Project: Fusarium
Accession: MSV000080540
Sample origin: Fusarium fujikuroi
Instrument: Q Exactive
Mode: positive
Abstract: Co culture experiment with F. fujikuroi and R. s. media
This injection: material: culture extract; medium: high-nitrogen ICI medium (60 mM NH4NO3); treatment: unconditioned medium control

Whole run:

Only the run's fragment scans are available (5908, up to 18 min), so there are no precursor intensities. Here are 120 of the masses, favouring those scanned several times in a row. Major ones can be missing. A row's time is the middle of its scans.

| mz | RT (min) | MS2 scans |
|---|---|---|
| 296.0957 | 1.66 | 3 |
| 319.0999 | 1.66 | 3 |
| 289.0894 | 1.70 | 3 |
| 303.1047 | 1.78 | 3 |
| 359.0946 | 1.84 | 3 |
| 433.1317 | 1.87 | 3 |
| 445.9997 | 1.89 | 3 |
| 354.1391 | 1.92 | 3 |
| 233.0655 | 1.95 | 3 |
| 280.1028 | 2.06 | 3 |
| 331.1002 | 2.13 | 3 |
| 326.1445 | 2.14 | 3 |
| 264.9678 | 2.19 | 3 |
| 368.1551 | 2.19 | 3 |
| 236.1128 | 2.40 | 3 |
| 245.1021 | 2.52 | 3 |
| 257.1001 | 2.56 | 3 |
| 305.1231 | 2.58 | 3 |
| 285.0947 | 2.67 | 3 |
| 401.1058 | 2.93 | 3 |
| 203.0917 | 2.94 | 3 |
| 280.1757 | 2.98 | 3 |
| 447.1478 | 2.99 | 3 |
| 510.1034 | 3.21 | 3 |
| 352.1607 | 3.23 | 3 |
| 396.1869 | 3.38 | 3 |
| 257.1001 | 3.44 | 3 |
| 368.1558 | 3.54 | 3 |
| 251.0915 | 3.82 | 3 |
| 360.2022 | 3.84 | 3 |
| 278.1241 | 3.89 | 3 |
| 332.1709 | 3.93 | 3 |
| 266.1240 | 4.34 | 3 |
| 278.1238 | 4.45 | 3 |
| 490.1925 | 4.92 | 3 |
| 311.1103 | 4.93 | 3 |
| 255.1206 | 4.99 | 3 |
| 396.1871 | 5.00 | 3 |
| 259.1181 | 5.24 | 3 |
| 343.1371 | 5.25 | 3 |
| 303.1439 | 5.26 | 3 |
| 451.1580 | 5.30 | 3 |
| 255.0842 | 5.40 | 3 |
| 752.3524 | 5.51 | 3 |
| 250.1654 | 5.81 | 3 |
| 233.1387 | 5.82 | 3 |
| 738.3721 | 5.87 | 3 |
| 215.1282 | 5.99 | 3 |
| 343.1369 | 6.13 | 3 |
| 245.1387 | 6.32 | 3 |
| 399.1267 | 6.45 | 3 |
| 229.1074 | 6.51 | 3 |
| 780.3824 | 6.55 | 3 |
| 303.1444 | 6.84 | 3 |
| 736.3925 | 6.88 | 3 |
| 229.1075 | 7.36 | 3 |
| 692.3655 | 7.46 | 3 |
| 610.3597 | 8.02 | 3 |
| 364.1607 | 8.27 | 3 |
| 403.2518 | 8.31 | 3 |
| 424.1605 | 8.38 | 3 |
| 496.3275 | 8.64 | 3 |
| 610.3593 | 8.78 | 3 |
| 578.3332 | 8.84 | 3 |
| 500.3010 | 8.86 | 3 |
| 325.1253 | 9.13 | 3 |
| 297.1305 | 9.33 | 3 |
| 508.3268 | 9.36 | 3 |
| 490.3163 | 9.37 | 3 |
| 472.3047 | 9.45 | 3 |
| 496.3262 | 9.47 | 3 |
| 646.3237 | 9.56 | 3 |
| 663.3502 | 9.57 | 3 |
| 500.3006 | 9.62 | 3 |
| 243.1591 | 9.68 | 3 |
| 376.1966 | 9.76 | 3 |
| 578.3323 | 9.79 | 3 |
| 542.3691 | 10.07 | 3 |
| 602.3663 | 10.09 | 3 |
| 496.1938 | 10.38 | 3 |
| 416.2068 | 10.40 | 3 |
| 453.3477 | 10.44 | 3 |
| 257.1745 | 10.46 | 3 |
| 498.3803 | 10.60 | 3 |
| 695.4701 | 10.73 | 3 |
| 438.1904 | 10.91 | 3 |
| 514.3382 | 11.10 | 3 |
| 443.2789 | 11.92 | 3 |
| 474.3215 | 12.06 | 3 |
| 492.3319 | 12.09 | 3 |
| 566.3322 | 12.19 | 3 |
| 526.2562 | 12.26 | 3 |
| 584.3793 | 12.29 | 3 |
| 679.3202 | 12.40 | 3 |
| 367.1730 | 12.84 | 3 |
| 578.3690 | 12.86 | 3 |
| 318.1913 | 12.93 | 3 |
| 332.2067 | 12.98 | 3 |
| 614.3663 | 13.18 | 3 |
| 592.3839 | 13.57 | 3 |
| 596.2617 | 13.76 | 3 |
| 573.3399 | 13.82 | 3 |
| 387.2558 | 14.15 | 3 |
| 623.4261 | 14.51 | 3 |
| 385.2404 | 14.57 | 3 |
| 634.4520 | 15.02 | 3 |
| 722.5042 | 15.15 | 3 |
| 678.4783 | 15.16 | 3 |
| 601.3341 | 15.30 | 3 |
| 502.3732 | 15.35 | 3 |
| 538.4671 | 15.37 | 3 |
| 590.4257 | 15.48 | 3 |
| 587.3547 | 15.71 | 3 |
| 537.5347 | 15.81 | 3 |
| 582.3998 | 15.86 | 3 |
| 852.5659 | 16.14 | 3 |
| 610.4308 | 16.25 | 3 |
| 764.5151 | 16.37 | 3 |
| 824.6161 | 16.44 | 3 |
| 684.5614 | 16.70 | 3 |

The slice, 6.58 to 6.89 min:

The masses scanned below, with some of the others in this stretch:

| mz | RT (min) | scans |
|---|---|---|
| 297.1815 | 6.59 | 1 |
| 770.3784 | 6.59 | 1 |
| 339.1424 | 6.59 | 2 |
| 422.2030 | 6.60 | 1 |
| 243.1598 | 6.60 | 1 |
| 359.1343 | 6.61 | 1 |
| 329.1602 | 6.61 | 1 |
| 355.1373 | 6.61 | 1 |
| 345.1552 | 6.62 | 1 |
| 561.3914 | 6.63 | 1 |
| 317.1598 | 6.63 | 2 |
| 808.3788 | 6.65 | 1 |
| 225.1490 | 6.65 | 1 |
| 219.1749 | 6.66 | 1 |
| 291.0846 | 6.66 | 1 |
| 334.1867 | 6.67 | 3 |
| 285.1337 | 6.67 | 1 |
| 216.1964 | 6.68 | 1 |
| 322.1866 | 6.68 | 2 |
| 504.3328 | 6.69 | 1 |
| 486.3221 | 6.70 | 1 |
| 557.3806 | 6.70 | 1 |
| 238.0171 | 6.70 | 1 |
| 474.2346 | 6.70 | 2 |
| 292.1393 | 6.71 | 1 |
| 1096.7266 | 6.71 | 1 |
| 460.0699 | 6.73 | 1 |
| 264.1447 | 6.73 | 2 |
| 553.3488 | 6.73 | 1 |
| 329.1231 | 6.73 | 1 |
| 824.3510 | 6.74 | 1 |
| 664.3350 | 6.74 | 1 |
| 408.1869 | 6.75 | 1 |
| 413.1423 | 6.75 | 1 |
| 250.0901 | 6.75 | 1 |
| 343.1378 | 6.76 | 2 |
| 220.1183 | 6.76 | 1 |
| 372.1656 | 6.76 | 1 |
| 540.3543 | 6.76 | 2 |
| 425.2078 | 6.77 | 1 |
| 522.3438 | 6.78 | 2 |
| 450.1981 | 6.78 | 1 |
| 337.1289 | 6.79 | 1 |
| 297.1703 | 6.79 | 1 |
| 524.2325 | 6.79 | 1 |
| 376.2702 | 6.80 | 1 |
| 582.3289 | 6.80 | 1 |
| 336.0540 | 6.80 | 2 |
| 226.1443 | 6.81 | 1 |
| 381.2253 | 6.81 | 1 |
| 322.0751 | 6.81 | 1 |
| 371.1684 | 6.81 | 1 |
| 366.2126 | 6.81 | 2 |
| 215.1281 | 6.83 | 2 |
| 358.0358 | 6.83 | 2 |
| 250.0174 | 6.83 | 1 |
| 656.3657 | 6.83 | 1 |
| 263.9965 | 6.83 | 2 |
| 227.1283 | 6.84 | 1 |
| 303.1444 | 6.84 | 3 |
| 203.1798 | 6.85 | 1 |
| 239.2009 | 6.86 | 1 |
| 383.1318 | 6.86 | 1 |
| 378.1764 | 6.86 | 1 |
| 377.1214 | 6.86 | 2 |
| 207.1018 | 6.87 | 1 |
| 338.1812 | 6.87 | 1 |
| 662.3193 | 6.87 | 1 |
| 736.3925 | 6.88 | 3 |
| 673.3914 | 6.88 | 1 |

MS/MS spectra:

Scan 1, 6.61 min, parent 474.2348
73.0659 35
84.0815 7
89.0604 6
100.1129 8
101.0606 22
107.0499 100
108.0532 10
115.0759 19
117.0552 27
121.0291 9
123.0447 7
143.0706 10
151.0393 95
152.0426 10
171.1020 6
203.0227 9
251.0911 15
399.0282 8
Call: Tentative formulas, best first: C22H36NO10+, score 0.19. Fragments with one fitting formula: 123.0447 C7H7O2+, 117.0552 C5H9O3+, 115.0759 C6H11O2+, 107.0499 C7H7O+, 101.0606 C5H9O2+, 100.1129 C6H14N+, 89.0604 C4H9O2+, 84.0815 C5H10N+, 73.0659 C4H9O+.

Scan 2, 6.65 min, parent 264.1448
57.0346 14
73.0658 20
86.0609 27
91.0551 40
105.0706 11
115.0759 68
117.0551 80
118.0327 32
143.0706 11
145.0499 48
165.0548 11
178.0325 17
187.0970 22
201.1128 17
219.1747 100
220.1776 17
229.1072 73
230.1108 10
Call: Ion formula C11H22NO6+; adduct and structure open. Estimated probability 0.95.
Peaks: 57.0346 C3H5O+ | 73.0658 C4H9O+ loss of C7H13NO5 | 91.0551 C7H7+ | 105.0706 C8H9+ | 115.0759 C6H11O2+ loss of C5H11NO4 | 117.0551 C5H9O3+ loss of C6H13NO3 | 145.0499 C6H9O4+ loss of C5H13NO2 | 165.0548 C9H9O3+ | 187.0970 C9H15O4+ loss of C2H7NO2 | 201.1128 C10H17O4+ loss of CH5NO2 | 229.1072 C11H17O5+ loss of H2O + NH3

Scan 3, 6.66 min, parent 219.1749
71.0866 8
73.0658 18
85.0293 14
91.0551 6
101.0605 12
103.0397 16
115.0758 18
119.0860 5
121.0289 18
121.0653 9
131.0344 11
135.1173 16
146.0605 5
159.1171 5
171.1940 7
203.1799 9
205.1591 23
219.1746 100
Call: Ion formula probably C15H23O+. A better scan would help confirm this. Estimated probability 0.76.
Peaks: 71.0866 C5H11+ loss of C10H12O | 73.0658 C4H9O+ loss of C11H14 | 91.0551 C7H7+ loss of C8H16O | 119.0860 C9H11+ loss of C6H12O | 121.0653 C8H9O+ loss of C7H14 | 135.1173 C10H15+ loss of C5H8O | 159.1171 C12H15+ loss of C3H8O | 205.1591 C14H21O+ loss of CH2 | 219.1746 C15H23O+ (precursor)

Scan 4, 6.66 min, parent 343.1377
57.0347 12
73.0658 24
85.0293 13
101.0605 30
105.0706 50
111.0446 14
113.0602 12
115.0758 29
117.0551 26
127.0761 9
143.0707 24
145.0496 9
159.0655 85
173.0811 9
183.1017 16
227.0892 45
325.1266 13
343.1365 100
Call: Fragments with one fitting formula: 127.0761 C7H11O2+, 117.0551 C5H9O3+, 113.0602 C6H9O2+, 111.0446 C6H7O2+, 105.0706 C8H9+, 101.0605 C5H9O2+, 85.0293 C4H5O2+, 73.0658 C4H9O+.

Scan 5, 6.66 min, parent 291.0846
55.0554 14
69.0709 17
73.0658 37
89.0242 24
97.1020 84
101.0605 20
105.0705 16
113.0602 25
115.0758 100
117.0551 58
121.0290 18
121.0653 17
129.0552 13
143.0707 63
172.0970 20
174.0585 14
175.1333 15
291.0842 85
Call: Tentative formulas, best first: C15H15O6+, score 0.24. Fragments with one fitting formula: 129.0552 C6H9O3+, 117.0551 C5H9O3+, 105.0705 C8H9+, 101.0605 C5H9O2+, 97.1020 C7H13+, 89.0242 C3H5O3+, 73.0658 C4H9O+, 69.0709 C5H9+.

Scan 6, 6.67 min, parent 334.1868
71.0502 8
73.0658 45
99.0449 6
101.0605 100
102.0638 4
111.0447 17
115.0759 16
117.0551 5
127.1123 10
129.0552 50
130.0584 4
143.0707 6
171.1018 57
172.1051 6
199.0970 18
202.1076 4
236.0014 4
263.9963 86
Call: Fragments with one fitting formula: 129.0552 C6H9O3+, 127.1123 C8H15O+, 117.0551 C5H9O3+, 115.0759 C6H11O2+, 111.0447 C6H7O2+, 101.0605 C5H9O2+, 99.0449 C5H7O2+, 73.0658 C4H9O+, 71.0502 C4H7O+.

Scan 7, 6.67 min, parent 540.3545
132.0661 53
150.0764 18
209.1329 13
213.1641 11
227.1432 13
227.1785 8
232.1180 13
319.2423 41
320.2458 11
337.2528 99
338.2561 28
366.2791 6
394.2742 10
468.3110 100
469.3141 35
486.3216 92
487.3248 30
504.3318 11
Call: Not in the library, but it fragments like Glu-CA (CC(CCC(=O)NC(CCC(=O)O)C(=O)O)C1CCC2C3C(O)CC4CC(O)CCC4(C)C3CC(O)C12C) offset by +2.0157 = +H2. Likely C29H49NO8, observed as [M+H]+. The scaffold is a hypothesis.
Peaks: 132.0661 C5H10NO3+ | 150.0764 C5H12NO4+ | 209.1329 C16H17+ | 213.1641 C16H21+ | 227.1432 C16H19O+ | 232.1180 C10H18NO5+ | 486.3216 C29H44NO5+ loss of 3 H2O | 504.3318 C29H46NO6+ loss of 2 H2O

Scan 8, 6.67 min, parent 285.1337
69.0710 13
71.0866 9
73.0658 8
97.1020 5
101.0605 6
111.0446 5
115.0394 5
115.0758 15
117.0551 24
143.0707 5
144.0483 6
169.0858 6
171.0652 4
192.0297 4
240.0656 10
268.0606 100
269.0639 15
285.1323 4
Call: Ion formula probably C14H21O6+. Another ion of the same compound would help confirm this. Some main peaks are unassigned, so the spectrum may be mixed.

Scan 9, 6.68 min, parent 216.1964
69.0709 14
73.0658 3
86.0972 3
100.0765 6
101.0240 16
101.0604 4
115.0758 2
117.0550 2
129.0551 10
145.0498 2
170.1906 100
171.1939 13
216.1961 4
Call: C12H26NO2+; most likely C12H25NO2 as [M+H]+. No structure assigned. Estimated probability 1.00. Likely class: Carboxylic acids and derivatives.
Peaks: 69.0709 C5H9+ loss of C7H17NO2 | 100.0765 C5H10NO+ loss of C7H16O | 170.1906 C11H24N+ loss of CH2O2 | 216.1961 C12H26NO2+ (precursor)

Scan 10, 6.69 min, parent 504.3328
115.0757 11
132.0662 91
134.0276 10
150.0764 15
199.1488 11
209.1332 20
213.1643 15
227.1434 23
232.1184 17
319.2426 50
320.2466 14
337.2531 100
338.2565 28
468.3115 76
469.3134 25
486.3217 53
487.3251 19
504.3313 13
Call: Appears at about the same time as scan 7, and the two masses fit one molecule, C29H49NO8, as [M+H]+ there and [M+H-2H2O]+ here. So this ion is probably C29H46NO6+.
Peaks: 132.0662 C5H10NO3+ | 199.1488 C15H19+ | 209.1332 C16H17+ | 213.1643 C16H21+ | 227.1434 C16H19O+ | 337.2531 C24H33O+ loss of C5H13NO5 | 468.3115 C29H42NO4+ loss of 2 H2O | 486.3217 C29H44NO5+ loss of H2O | 504.3313 C29H46NO6+ (precursor)

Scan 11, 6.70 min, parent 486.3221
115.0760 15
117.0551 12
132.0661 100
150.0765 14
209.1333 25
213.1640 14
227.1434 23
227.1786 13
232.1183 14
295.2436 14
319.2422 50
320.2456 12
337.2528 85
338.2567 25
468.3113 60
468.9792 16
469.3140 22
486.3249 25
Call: Level 3: related to the [M+H-2H2O]+ ion of Ser-CA, CC(CCC(=O)NC(CO)C(=O)O)C1CCC2C3C(O)CC4CC(O)CCC4(C)C3CC(O)C12C, with +C2H2 (+26.0157 Da). Ion formula C29H44NO5+. The link is tentative.
Peaks: 132.0661 C5H10NO3+ | 209.1333 C16H17+ | 213.1640 C16H21+ | 227.1434 C16H19O+ | 295.2436 C22H31+ loss of C7H13NO5 | 319.2422 C24H31+ loss of C5H13NO5 | 337.2528 C24H33O+ loss of C5H11NO4 | 468.3113 C29H42NO4+ loss of H2O | 486.3249 C29H44NO5+ (precursor)

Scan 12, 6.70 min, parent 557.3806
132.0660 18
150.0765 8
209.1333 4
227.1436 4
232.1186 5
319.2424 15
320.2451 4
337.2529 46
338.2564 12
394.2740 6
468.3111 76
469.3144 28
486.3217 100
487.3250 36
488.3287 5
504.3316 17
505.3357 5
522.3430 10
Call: Elutes with scan 7, and together they fit one molecule, C29H49NO8, as [M+H]+ there and [M+NH4]+ here. The ion is then C29H53N2O8+.
Chance of each structure for C29H49NO8 [M+NH4]+: 0.21 CC(CCC(=O)NCC(=O)OCC(O)CO)C1CCC2C3C(O)CC4CC(O)CCC4(C)C3CC(O)C12C (in silico) | 0.79 something else
Peaks: 132.0660 C5H10NO3+ | 150.0765 C5H12NO4+ | 232.1186 C10H18NO5+ | 394.2740 C26H36NO2+ | 468.3111 C29H42NO4+ | 486.3217 C29H44NO5+ | 504.3316 C29H46NO6+ loss of 2 H2O + NH3 | 522.3430 C29H48NO7+ loss of H2O + NH3

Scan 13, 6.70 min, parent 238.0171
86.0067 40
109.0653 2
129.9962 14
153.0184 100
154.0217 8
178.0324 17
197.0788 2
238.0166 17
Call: Ion C10H8NO4S+; neutral C10H7NO4S, RDBE 8; structure open.
Peaks: 86.0067 C3H4NS+ loss of C7H4O4 | 129.9962 C4H4NO2S+ loss of C6H4O2 | 153.0184 C7H5O4+ loss of C3H3NS | 238.0166 C10H8NO4S+ (precursor)

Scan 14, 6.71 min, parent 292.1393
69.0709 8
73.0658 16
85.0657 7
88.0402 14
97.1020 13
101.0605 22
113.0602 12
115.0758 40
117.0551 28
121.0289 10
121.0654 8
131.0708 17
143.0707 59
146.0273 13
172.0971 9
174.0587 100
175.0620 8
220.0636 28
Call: Fragments with one fitting formula: 117.0551 C5H9O3+, 113.0602 C6H9O2+, 101.0605 C5H9O2+, 97.1020 C7H13+, 88.0402 C3H6NO2+, 85.0657 C5H9O+, 73.0658 C4H9O+, 69.0709 C5H9+.

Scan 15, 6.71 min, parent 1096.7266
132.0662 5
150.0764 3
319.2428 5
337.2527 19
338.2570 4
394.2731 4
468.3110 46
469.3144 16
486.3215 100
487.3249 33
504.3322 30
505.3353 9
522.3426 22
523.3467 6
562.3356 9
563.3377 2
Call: Elutes with scan 7, and the two masses fit one molecule, C29H49NO8, as [M+H]+ there and [2M+NH4]+ here. So this ion is probably C58H102N3O16+.
Peaks: 132.0662 C5H10NO3+ | 319.2428 C24H31+

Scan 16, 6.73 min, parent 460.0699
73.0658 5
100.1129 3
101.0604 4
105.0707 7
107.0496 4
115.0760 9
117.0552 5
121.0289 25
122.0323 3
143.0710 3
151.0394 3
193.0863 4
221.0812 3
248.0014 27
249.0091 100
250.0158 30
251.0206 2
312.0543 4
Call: Tentative formulas, best first: C21H18NO9S+, score 0.74. Assuming C21H18NO9S+: assigned ions: 312.0543 C13H14NO6S+, 248.0014 C11H6NO4S+, 121.0289 C7H5O2+, 117.0552 C5H9O3+, 107.0496 C7H7O+, 105.0707 C8H9+, 101.0604 C5H9O2+, 73.0658 C4H9O+.

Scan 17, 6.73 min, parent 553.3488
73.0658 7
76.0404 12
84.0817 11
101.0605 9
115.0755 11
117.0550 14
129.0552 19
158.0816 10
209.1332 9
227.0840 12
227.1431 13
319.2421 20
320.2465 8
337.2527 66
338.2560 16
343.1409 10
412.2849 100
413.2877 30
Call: Ion formula probably C29H49N2O8+. Estimated probability 0.56.
Peaks: 73.0658 C4H9O+ | 76.0404 C2H6NO2+ | 84.0817 C5H10N+ | 101.0605 C5H9O2+ | 115.0755 C6H11O2+ | 117.0550 C5H9O3+ | 129.0552 C6H9O3+ | 158.0816 C7H12NO3+ | 209.1332 C16H17+ | 227.1431 C16H19O+ | 343.1409 C16H23O8+ | 412.2849 C26H38NO3+

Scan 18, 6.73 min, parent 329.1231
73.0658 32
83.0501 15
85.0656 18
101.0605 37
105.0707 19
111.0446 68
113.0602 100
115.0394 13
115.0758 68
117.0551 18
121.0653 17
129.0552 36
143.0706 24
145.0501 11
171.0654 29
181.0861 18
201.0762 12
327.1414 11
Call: Fragments with one fitting formula: 129.0552 C6H9O3+, 121.0653 C8H9O+, 117.0551 C5H9O3+, 115.0394 C5H7O3+, 113.0602 C6H9O2+, 111.0446 C6H7O2+, 105.0707 C8H9+, 101.0605 C5H9O2+, 85.0656 C5H9O+, 83.0501 C5H7O+, 73.0658 C4H9O+.

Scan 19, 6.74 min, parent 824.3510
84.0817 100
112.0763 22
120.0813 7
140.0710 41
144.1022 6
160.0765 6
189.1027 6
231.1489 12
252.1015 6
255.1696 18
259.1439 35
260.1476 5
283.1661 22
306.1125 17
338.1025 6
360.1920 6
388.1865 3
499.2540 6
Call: Fragments with one fitting formula: 120.0813 C8H10N+, 112.0763 C6H10NO+, 84.0817 C5H10N+.

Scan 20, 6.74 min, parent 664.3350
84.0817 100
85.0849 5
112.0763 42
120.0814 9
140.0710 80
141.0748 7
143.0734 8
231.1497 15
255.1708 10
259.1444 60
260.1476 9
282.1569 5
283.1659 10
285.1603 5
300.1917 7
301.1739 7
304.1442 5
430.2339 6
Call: Fragments with one fitting formula: 120.0814 C8H10N+, 112.0763 C6H10NO+, 84.0817 C5H10N+.

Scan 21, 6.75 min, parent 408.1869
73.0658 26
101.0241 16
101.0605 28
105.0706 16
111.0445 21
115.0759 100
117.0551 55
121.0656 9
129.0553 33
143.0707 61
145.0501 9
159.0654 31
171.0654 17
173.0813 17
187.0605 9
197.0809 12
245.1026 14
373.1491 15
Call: Tentative formulas, best first: C17H30NO10+, score 0.84. Assuming C17H30NO10+: assigned product ions: 373.1491 C17H25O9+, 245.1026 C11H17O6+, 197.0809 C10H13O4+, 187.0605 C8H11O5+, 173.0813 C8H13O4+, 171.0654 C8H11O4+, 159.0654 C7H11O4+, 145.0501 C6H9O4+, 129.0553 C6H9O3+, 121.0656 C8H9O+, 117.0551 C5H9O3+, 115.0759 C6H11O2+, 111.0445 C6H7O2+, 105.0706 C8H9+, 101.0605 C5H9O2+, 101.0241 C4H5O3+, 73.0658 C4H9O+.

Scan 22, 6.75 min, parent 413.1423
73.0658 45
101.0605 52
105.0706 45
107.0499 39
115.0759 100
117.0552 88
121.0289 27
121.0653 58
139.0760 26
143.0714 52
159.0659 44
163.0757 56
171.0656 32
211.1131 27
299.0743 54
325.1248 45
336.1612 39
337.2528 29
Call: Fragments with one fitting formula: 121.0653 C8H9O+, 117.0552 C5H9O3+, 115.0759 C6H11O2+, 107.0499 C7H7O+, 105.0706 C8H9+, 101.0605 C5H9O2+, 73.0658 C4H9O+.

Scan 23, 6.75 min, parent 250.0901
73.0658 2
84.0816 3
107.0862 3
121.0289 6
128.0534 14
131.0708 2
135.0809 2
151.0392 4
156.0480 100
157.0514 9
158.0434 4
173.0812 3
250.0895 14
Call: Tentative formulas, best first: C13H16NO2S+, score 0.16.

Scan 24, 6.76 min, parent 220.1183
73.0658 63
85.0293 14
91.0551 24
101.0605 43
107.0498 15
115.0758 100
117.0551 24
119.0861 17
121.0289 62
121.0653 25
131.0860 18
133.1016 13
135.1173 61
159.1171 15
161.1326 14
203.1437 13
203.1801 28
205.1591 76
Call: Fragments with one fitting formula: 117.0551 C5H9O3+, 101.0605 C5H9O2+, 91.0551 C7H7+, 85.0293 C4H5O2+, 73.0658 C4H9O+.

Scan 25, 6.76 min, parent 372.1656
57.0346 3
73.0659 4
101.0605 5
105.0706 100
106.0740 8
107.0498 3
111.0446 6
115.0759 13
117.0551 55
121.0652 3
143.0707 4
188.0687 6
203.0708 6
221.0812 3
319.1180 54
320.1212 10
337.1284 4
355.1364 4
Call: Tentative formulas, best first: C17H26NO8+, score 0.86. The first would be C17H22O8 as [M+NH4]+. Assuming C17H26NO8+: assigned ions: 337.1284 C17H21O7+, 319.1180 C17H19O6+, 203.0708 C12H11O3+, 117.0551 C5H9O3+, 115.0759 C6H11O2+, 111.0446 C6H7O2+, 105.0706 C8H9+, 101.0605 C5H9O2+, 73.0659 C4H9O+.

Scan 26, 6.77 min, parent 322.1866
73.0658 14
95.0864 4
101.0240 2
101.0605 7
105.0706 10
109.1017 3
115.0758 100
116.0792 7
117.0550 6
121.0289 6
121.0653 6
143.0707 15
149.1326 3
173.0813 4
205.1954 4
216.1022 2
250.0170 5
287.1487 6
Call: C14H28NO7+; most likely C14H24O7 as [M+NH4]+. No structure assigned. Estimated probability 0.72.
Peaks: 73.0658 C4H9O+ | 101.0605 C5H9O2+ | 105.0706 C8H9+ | 115.0758 C6H11O2+ | 117.0550 C5H9O3+ | 121.0289 C7H5O2+ | 121.0653 C8H9O+ | 287.1487 C14H23O6+ loss of H2O + NH3

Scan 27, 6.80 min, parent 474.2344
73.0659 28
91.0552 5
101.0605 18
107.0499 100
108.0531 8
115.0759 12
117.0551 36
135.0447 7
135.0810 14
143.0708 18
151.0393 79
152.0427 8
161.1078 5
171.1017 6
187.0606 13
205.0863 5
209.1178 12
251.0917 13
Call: Fragments with one fitting formula: 161.1078 C10H13N2+, 117.0551 C5H9O3+, 115.0759 C6H11O2+, 107.0499 C7H7O+, 101.0605 C5H9O2+, 91.0552 C7H7+, 73.0659 C4H9O+.

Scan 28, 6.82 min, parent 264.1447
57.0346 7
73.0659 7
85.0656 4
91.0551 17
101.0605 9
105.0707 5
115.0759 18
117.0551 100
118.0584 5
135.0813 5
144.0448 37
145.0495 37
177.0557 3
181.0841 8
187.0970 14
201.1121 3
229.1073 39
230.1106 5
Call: Ion formula C11H22NO6+; adduct and structure open. Estimated probability 0.95.
Peaks: 57.0346 C3H5O+ | 73.0659 C4H9O+ loss of C7H13NO5 | 91.0551 C7H7+ | 101.0605 C5H9O2+ loss of C6H13NO4 | 105.0707 C8H9+ | 115.0759 C6H11O2+ loss of C5H11NO4 | 117.0551 C5H9O3+ loss of C6H13NO3 | 135.0813 C9H11O+ | 145.0495 C6H9O4+ loss of C5H13NO2 | 187.0970 C9H15O4+ loss of C2H7NO2 | 229.1073 C11H17O5+ loss of H2O + NH3

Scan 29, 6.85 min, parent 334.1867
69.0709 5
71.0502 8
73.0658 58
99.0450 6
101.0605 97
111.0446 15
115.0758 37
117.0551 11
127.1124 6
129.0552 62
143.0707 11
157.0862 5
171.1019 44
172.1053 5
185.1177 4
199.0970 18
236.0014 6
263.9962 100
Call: Fragments with one fitting formula: 129.0552 C6H9O3+, 127.1124 C8H15O+, 117.0551 C5H9O3+, 111.0446 C6H7O2+, 101.0605 C5H9O2+, 99.0450 C5H7O2+, 73.0658 C4H9O+, 71.0502 C4H7O+.

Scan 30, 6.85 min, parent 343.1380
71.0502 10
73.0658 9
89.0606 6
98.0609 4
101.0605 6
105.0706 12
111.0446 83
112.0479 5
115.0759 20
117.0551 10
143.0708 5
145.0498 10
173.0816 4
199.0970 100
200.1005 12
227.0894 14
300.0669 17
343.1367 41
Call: Ion formula probably C16H23O8+. Estimated probability 0.84.
Peaks: 71.0502 C4H7O+ | 73.0658 C4H9O+ | 89.0606 C4H9O2+ | 101.0605 C5H9O2+ | 105.0706 C8H9+ | 111.0446 C6H7O2+ | 115.0759 C6H11O2+ | 117.0551 C5H9O3+ | 145.0498 C6H9O4+ loss of C10H14O4 | 199.0970 C10H15O4+ loss of C6H8O4 | 343.1367 C16H23O8+ (precursor)

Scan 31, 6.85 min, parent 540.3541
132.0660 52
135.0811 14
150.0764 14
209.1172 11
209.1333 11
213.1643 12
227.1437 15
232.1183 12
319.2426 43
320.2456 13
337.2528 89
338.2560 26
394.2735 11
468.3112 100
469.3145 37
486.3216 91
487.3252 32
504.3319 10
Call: C29H50NO8+; most likely C29H49NO8 as [M+H]+. No structure assigned. Estimated probability 0.90. Likely class: Steroids and steroid derivatives.
Chance of each structure for C29H49NO8 [M+H]+: 0.21 CC(CCC(=O)NCC(=O)OCC(O)CO)C1CCC2C3C(O)CC4CC(O)CCC4(C)C3CC(O)C12C (in silico) | 0.79 something else
Peaks: 132.0660 C5H10NO3+ | 135.0811 C9H11O+ | 150.0764 C5H12NO4+ | 209.1172 C12H17O3+ | 209.1333 C16H17+ | 213.1643 C16H21+ | 227.1437 C16H19O+ | 232.1183 C10H18NO5+ | 468.3112 C29H42NO4+ | 486.3216 C29H44NO5+ loss of 3 H2O | 504.3319 C29H46NO6+ loss of 2 H2O

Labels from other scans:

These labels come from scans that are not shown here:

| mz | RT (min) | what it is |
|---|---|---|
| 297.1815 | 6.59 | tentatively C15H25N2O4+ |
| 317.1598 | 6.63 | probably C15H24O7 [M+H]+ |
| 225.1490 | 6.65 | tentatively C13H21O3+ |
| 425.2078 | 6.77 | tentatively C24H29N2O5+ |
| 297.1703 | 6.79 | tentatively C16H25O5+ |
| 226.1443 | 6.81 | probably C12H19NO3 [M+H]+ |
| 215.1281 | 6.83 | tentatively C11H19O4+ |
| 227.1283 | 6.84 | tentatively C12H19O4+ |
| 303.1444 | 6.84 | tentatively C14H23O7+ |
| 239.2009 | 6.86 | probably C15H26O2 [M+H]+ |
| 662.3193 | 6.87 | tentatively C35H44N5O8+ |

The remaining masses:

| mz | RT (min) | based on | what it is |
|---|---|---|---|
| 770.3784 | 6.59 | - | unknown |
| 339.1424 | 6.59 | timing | probably [M+Na]+ of the molecule that gives 317.1598 (C15H24O7) |
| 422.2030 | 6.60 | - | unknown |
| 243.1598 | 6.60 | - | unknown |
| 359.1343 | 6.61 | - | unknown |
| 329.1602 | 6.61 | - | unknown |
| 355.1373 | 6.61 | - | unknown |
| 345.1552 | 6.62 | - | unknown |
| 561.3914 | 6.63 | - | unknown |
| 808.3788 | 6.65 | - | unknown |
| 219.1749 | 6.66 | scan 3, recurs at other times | tentatively C15H23O+ (perhaps background, or a peak's tail) |
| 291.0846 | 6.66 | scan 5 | unknown |
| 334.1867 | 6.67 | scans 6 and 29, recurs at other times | unknown (perhaps background, or a peak's tail) |
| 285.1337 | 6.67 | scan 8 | tentatively C14H21O6+ (the spectrum may be mixed) |
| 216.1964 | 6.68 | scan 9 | probably C12H25NO2 [M+H]+ |
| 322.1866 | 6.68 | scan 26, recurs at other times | probably C14H24O7 [M+NH4]+ (perhaps background, or a peak's tail) |
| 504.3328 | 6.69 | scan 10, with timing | probably [M+H-2H2O]+ of the molecule that gives 540.3543 (C29H49NO8) |
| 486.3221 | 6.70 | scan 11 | C29H44NO5+ |
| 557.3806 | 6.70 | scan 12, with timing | probably [M+NH4]+ of the molecule that gives 540.3543 (C29H49NO8) |
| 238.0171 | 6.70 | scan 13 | C10H8NO4S+ |
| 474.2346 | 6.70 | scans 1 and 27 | unknown |
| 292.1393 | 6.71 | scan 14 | unknown |
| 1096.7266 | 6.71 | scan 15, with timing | probably [2M+NH4]+ of the molecule that gives 540.3543 (C29H49NO8) |
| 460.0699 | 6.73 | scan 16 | unknown |
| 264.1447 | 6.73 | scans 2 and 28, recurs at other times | C11H22NO6+ (perhaps background, or a peak's tail) |
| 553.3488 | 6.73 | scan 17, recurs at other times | tentatively C29H49N2O8+ (perhaps background, or a peak's tail) |
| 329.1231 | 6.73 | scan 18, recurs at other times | unknown (perhaps background, or a peak's tail) |
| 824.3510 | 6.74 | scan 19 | unknown |
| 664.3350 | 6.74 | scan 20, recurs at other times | unknown (perhaps background, or a peak's tail) |
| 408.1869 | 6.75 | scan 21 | unknown |
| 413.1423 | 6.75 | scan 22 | unknown |
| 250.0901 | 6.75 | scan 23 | unknown |
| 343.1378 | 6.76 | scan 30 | tentatively C16H23O8+ |
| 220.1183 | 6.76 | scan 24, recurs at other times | unknown (perhaps background, or a peak's tail) |
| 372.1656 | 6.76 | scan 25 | unknown |
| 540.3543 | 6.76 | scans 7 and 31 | probably C29H49NO8 [M+H]+ |
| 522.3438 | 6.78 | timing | probably [M+H-H2O]+ of the molecule that gives 540.3543 (C29H49NO8) |
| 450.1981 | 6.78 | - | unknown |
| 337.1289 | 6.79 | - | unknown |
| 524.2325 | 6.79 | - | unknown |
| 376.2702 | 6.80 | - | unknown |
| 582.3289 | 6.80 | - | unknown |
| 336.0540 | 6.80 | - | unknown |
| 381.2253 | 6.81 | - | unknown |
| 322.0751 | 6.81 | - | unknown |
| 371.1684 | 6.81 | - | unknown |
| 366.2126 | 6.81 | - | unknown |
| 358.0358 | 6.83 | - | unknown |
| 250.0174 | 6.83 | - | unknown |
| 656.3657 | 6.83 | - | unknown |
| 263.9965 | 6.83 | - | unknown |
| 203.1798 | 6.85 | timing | probably [M+H-2H2O]+ of the molecule that gives 239.2009 (C15H26O2) |
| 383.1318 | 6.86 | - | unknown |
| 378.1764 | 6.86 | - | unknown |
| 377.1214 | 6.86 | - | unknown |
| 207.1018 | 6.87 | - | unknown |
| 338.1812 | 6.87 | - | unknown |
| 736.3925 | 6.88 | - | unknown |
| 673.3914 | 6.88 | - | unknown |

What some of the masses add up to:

- At 6.63 min, 2 masses probably come from one molecule, C15H24O7: 317.1598 [M+H]+ and 339.1424 [M+Na]+.
- At 6.76 min, 5 masses probably come from one molecule, C29H49NO8: 540.3543 [M+H]+, 557.3806 [M+NH4]+, 522.3438 [M+H-H2O]+, 504.3328 [M+H-2H2O]+ and 1096.7266 [2M+NH4]+.
- At 6.86 min, 2 masses probably come from one molecule, C15H26O2: 239.2009 [M+H]+ and 203.1798 [M+H-2H2O]+.